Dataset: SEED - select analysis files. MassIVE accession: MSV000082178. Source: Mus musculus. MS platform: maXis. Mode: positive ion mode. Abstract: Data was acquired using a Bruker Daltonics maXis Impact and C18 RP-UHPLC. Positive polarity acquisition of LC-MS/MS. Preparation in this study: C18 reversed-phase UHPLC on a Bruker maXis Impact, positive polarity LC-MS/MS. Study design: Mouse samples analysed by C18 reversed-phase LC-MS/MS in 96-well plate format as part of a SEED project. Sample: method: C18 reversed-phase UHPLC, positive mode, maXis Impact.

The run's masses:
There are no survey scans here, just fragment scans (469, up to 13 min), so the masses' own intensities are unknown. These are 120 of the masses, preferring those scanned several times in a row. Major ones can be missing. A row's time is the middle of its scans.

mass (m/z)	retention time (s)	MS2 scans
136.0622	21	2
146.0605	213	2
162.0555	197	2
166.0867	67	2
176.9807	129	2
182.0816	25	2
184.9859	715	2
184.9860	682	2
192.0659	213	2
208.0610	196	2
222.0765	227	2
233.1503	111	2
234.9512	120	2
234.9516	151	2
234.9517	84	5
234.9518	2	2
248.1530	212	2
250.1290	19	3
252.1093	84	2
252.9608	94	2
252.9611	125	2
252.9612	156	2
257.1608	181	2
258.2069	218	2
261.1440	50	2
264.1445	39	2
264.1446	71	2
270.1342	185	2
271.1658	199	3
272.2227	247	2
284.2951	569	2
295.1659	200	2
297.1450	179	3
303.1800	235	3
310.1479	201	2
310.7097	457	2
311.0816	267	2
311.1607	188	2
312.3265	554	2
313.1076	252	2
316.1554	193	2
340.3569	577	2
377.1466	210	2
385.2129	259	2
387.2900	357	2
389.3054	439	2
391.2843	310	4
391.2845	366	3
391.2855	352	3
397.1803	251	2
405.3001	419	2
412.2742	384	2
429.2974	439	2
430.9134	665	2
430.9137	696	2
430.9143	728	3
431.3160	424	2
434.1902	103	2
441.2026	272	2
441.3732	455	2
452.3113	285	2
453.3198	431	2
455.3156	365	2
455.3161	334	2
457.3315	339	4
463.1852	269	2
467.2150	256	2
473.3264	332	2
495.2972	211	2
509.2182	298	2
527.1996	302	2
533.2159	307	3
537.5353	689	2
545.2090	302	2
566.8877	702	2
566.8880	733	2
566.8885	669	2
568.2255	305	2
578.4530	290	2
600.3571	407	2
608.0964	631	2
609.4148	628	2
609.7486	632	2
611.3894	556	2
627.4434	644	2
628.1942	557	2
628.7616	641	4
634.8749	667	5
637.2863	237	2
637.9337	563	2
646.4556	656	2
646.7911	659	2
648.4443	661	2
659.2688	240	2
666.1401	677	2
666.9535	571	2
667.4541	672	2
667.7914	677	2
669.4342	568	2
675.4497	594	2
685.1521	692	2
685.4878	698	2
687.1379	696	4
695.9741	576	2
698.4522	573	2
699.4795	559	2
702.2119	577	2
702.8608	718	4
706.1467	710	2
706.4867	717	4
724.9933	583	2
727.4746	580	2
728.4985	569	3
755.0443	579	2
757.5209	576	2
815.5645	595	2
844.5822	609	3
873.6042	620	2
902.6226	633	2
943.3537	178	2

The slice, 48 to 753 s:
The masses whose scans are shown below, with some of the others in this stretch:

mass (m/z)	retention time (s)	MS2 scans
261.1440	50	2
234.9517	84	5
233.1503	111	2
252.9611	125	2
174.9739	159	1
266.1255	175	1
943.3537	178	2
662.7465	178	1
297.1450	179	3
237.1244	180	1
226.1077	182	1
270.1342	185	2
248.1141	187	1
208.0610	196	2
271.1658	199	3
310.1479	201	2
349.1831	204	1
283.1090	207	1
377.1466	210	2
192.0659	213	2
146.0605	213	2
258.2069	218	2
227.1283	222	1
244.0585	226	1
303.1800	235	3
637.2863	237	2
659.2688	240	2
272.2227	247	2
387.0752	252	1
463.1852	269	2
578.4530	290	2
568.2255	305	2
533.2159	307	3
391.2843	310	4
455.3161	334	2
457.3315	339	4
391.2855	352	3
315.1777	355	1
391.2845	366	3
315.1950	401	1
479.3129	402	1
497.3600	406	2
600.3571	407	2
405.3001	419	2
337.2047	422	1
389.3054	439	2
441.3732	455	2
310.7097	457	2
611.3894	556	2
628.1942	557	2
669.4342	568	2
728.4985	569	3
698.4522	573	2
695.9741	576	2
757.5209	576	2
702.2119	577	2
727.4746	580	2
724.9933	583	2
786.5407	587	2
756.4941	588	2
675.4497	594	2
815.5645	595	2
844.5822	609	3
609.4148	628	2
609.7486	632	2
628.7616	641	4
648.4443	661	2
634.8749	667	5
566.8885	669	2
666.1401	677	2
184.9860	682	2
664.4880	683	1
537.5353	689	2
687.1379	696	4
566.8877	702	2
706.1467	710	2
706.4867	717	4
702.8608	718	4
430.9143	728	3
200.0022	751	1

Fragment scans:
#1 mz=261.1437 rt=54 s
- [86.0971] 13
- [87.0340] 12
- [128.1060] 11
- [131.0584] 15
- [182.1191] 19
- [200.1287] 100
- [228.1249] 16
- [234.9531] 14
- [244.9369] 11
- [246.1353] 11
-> Ion formula probably C11H21N2O5+. (p = 0.86).
Peak assignments: 86.0971: C5H12N+; 182.1191: C10H16NO2+ loss of CH5NO3; 200.1287: C10H18NO3+ loss of CH3NO2

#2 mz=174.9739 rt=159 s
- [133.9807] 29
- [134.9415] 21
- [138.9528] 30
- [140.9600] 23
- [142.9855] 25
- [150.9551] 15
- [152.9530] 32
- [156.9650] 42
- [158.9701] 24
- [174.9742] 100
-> Reads as inorganic or metal-containing ion. (p = 0.80)

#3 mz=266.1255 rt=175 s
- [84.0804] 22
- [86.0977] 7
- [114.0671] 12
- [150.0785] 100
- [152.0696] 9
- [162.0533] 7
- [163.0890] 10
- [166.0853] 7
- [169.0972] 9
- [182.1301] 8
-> Fragments with one fitting formula: 84.0804 C5H10N+. Often a marker: 84.0804 (lysine or pipecolate immonium); isomers are possible. Formula: undetermined. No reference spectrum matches.

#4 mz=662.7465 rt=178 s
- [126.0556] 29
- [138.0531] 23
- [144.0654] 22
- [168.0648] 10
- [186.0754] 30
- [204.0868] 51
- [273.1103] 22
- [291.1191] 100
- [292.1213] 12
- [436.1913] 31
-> Fragments with one fitting formula: 144.0654 C6H10NO3+, 126.0556 C6H8NO2+. Formula: undetermined. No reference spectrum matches.

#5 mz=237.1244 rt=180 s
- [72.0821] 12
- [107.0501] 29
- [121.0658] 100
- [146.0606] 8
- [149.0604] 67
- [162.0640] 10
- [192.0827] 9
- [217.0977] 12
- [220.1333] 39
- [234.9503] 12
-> Ion formula probably C12H17N2O3+. (p = 0.85).
Peak assignments: 107.0501: C7H7O+; 121.0658: C8H9O+; 146.0606: C9H8NO+ loss of C3H9NO2; 149.0604: C9H9O2+ loss of C3H8N2O

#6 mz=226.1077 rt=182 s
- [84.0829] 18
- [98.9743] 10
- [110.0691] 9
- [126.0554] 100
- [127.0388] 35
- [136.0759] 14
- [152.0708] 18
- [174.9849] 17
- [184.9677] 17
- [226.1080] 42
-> Ion formula probably C11H16NO4+. (p = 0.63).
Peak assignments: 126.0554: C6H8NO2+; 127.0388: C6H7O3+ loss of C5H9NO; 136.0759: C8H10NO+ loss of C3H6O3; 152.0708: C8H10NO2+ loss of C3H6O2; 226.1080: C11H16NO4+ (precursor)

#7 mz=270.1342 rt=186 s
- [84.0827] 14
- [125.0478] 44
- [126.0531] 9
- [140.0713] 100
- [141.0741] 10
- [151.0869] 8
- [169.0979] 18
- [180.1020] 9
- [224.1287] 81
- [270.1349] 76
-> Precursor loses CH2O2 to 224.1287. Candidate ion formulas, none certain: C13H20NO5+, score 0.91. If right, neutral C13H19NO5, [M+H]+. Assuming C13H20NO5+: fragments: 224.1287 C12H18NO3+, 180.1020 C10H14NO2+, 140.0713 C7H10NO2+. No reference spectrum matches.

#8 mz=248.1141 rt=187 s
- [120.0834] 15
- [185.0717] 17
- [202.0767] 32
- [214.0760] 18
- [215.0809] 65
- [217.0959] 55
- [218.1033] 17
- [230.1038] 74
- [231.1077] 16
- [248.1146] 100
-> Ion formula probably C11H14N5O2+. (p = 0.77).
Peak assignments: 215.0809: C10H9N5O+•; 217.0959: C10H11N5O+•; 218.1033: C10H12N5O+ loss of CH2O; 230.1038: C11H12N5O+ loss of H2O; 248.1146: C11H14N5O2+ (precursor)
Ranked candidates for C11H13N5O2 [M+H]+: CC(CO)c1cn2c3nc[nH]c3c(=O)n(C)c2n1 (in silico) (0.17); none of these (0.83)

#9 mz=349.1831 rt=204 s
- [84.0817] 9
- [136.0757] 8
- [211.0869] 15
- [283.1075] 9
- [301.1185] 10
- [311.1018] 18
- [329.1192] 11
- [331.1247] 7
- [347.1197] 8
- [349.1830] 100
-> Fragments with one fitting formula: 84.0817 C5H10N+. Often a marker: 84.0817 (lysine or pipecolate immonium); isomers are possible. Formula: undetermined. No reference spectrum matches.

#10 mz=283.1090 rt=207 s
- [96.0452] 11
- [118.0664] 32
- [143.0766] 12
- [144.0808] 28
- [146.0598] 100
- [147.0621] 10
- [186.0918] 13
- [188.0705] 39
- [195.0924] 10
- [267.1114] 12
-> Fragments with one fitting formula: 144.0808 C10H10N+, 118.0664 C8H8N+, 96.0452 C5H6NO+. Candidate ion formulas, none certain: C16H15N2O3+, score 0.25. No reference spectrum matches.

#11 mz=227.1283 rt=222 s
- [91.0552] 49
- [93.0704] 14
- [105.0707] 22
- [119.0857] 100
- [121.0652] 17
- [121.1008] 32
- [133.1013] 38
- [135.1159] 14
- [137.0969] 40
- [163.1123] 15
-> Likely formula C12H18O4 ([M+H]+, ion C12H19O4+). (p = 0.72).
Peak assignments: 91.0552: C7H7+; 93.0704: C7H9+; 105.0707: C8H9+; 119.0857: C9H11+; 121.0652: C8H9O+; 121.1008: C9H13+; 133.1013: C10H13+ loss of C2H6O4; 137.0969: C9H13O+ loss of C3H6O3; 163.1123: C11H15O+ loss of CH2O2 + H2O

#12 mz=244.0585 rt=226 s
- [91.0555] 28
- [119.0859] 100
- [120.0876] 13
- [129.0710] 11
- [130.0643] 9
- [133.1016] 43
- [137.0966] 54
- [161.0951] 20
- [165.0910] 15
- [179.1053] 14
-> The ion is C11H11NNaO4+. This ion alone may not settle the call. Some main peaks are unassigned, so the spectrum may be mixed.

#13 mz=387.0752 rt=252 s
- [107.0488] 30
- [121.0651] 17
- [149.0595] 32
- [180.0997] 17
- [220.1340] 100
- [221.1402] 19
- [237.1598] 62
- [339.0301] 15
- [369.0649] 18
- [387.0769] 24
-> Precursor loses H2O to 369.0649. Formula: undetermined. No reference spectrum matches.

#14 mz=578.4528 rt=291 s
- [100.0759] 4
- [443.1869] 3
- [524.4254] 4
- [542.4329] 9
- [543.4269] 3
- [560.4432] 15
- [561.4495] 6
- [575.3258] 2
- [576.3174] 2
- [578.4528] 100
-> Likely formula C33H59N3O5 ([M+H]+, ion C33H60N3O5+). (p = 0.75).
Peak assignments: 100.0759: C5H10NO+; 524.4254: C33H54N3O2+ loss of 3 H2O; 542.4329: C33H56N3O3+ loss of 2 H2O; 560.4432: C33H58N3O4+ loss of H2O; 578.4528: C33H60N3O5+ (precursor)
Ranked candidates for C33H59N3O5 [M+H]+: CC(=O)NCCCCNCCCNC(=O)CCC(C)C1CCC2C3C(O)C(O)C4CC(O)CCC4(C)C3CCC12C (0.22); none of these (0.78)

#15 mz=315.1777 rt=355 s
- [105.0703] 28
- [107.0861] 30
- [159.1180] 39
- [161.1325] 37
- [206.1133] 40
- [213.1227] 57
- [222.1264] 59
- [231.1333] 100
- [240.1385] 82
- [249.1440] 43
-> Fragments with one fitting formula: 161.1325 C12H17+, 159.1180 C12H15+, 107.0861 C8H11+, 105.0703 C8H9+. Formula: undetermined. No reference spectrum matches.

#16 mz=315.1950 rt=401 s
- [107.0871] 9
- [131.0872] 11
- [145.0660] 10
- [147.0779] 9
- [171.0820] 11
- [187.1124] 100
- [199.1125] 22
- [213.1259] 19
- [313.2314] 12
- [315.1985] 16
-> Ion formula probably C20H27O3+. A better scan would help confirm this. (p = 0.78).
Peak assignments: 145.0660: C10H9O+; 171.0820: C12H11O+; 187.1124: C13H15O+; 199.1125: C14H15O+; 315.1985: C20H27O3+ (precursor)
Ranked candidates for C20H26O3 [M+H]+: CC(C)c1ccc2c(c1)C(=O)CC1C(C)(C(=O)O)CCCC21C (0.17); none of these (0.83)

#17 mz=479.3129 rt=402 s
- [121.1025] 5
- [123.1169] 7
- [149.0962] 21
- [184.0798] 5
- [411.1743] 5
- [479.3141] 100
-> Ion formula probably C29H44NaO4+. This ion alone may not settle the call. (p = 0.80).
Peak assignments: 121.1025: C9H13+; 123.1169: C9H15+; 149.0962: C10H13O+; 479.3141: C29H44NaO4+ (precursor)

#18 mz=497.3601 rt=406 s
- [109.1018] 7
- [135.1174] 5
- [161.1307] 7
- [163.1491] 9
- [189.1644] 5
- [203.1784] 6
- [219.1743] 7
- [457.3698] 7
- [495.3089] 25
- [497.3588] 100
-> Ion formula probably C30H50NaO4+. (p = 0.66).
Peak assignments: 109.1018: C8H13+; 135.1174: C10H15+; 163.1491: C12H19+; 189.1644: C14H21+; 219.1743: C15H23O+; 457.3698: C30H49O3+ loss of HNaO; 497.3588: C30H50NaO4+ (precursor)

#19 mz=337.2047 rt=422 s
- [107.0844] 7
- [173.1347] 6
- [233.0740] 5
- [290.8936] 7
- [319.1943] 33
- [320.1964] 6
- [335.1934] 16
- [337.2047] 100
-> Ion formula probably C19H30ClN2O+. A better scan would help confirm this.

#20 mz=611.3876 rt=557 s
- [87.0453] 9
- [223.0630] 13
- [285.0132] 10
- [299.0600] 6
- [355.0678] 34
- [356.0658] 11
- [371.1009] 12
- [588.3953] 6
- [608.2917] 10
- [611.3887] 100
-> Reads as siloxane background ion. (p = 0.95)

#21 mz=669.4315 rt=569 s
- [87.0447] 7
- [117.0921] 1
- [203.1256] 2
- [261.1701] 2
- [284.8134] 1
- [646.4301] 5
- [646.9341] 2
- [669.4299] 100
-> Fragments with one fitting formula: 117.0921 C6H13O2+, 87.0447 C4H7O2+. Formula: undetermined. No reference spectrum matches.

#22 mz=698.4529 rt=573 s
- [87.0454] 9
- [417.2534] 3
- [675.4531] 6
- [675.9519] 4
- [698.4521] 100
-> Reads as siloxane background ion. A better scan would help confirm this. (p = 0.93)

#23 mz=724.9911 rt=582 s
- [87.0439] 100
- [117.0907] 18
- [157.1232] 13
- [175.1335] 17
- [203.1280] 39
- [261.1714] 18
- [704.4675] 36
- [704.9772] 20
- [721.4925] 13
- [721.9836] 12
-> Fragments with one fitting formula: 157.1232 C9H17O2+, 87.0439 C4H7O2+. Formula: undetermined. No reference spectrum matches.

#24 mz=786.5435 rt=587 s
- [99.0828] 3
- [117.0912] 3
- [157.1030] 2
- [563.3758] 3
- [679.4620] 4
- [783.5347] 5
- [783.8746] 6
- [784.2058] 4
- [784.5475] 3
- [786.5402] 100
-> Formula: undetermined. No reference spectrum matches.

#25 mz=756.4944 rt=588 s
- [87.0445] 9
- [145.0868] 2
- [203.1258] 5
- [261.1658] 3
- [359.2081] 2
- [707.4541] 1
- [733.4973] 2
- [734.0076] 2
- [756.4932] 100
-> Fragments with one fitting formula: 145.0868 C7H13O3+, 87.0445 C4H7O2+. Formula: undetermined. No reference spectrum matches.

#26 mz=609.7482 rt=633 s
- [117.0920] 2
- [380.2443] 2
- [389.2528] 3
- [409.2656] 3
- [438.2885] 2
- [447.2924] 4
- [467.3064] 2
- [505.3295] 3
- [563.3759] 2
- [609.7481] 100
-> Fragments with one fitting formula: 117.0920 C6H13O2+. Formula: undetermined. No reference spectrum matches.

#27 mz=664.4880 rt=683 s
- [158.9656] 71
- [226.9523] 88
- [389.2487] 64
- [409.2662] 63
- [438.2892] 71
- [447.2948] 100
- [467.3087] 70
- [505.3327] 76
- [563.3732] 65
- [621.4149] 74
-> Formula: undetermined. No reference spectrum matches.

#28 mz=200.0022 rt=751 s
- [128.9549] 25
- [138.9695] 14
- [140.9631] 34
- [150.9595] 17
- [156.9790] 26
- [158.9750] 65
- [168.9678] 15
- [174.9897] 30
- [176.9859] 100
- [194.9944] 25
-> Reads as inorganic or metal-containing ion. (p = 0.80)

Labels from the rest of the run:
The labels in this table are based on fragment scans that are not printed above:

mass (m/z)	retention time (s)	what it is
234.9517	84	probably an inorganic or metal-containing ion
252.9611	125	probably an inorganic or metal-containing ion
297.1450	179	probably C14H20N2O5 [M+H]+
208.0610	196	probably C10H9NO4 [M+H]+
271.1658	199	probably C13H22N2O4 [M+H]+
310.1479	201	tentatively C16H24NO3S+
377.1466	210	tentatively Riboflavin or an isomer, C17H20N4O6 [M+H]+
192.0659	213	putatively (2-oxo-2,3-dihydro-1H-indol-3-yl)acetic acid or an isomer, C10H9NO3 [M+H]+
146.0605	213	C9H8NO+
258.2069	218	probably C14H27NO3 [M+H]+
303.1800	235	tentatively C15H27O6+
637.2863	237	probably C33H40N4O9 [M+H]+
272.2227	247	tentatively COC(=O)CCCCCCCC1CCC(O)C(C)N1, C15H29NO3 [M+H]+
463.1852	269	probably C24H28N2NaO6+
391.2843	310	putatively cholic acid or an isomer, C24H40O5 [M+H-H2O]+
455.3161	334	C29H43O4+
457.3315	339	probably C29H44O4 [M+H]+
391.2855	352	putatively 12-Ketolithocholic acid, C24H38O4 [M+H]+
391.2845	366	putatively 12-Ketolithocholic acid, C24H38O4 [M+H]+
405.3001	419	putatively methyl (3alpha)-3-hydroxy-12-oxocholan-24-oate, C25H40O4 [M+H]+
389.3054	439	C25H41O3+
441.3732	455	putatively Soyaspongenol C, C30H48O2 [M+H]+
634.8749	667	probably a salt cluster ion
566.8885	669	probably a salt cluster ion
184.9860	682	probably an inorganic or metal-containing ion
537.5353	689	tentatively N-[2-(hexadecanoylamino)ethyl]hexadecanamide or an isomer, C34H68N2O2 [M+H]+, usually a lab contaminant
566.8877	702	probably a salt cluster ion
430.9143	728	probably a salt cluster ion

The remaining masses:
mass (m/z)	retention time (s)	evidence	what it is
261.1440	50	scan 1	tentatively C11H21N2O5+
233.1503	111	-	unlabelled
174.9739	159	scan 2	probably an inorganic or metal-containing ion
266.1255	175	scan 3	unlabelled
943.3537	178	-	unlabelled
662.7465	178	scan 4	unlabelled
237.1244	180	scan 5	tentatively C12H17N2O3+
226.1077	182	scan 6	tentatively C11H16NO4+
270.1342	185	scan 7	unlabelled
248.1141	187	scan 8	tentatively C11H14N5O2+
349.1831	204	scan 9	unlabelled
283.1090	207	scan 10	unlabelled
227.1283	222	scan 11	probably C12H18O4 [M+H]+
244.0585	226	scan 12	probably C11H11NNaO4+ (the spectrum may be mixed)
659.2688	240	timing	probably [M+Na]+ of the molecule that gives 637.2863 (C33H40N4O9)
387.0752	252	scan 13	unlabelled
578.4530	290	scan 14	probably C33H59N3O5 [M+H]+
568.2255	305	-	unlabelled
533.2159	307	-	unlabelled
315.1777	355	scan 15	unlabelled
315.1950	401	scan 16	tentatively C20H27O3+
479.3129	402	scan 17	tentatively C29H44NaO4+
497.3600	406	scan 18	tentatively C30H50NaO4+
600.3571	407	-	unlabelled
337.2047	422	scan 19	tentatively C19H30ClN2O+
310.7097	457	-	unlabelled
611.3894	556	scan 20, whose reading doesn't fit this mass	unlabelled
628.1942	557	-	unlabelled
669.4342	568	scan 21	unlabelled
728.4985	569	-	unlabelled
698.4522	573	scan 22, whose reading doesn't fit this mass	unlabelled
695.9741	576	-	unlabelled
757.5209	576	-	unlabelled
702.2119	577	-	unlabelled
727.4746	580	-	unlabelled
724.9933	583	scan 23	unlabelled
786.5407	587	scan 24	unlabelled
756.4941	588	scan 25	unlabelled
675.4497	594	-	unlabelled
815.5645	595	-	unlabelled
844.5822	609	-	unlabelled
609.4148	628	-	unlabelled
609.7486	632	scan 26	unlabelled
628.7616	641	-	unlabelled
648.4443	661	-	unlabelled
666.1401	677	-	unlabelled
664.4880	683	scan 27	unlabelled
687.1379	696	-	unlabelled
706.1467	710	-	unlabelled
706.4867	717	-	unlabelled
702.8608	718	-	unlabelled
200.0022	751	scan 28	probably an inorganic or metal-containing ion

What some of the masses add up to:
- At 237 s, 2 masses probably come from one molecule, C33H40N4O9: 637.2863 [M+H]+ and 659.2688 [M+Na]+.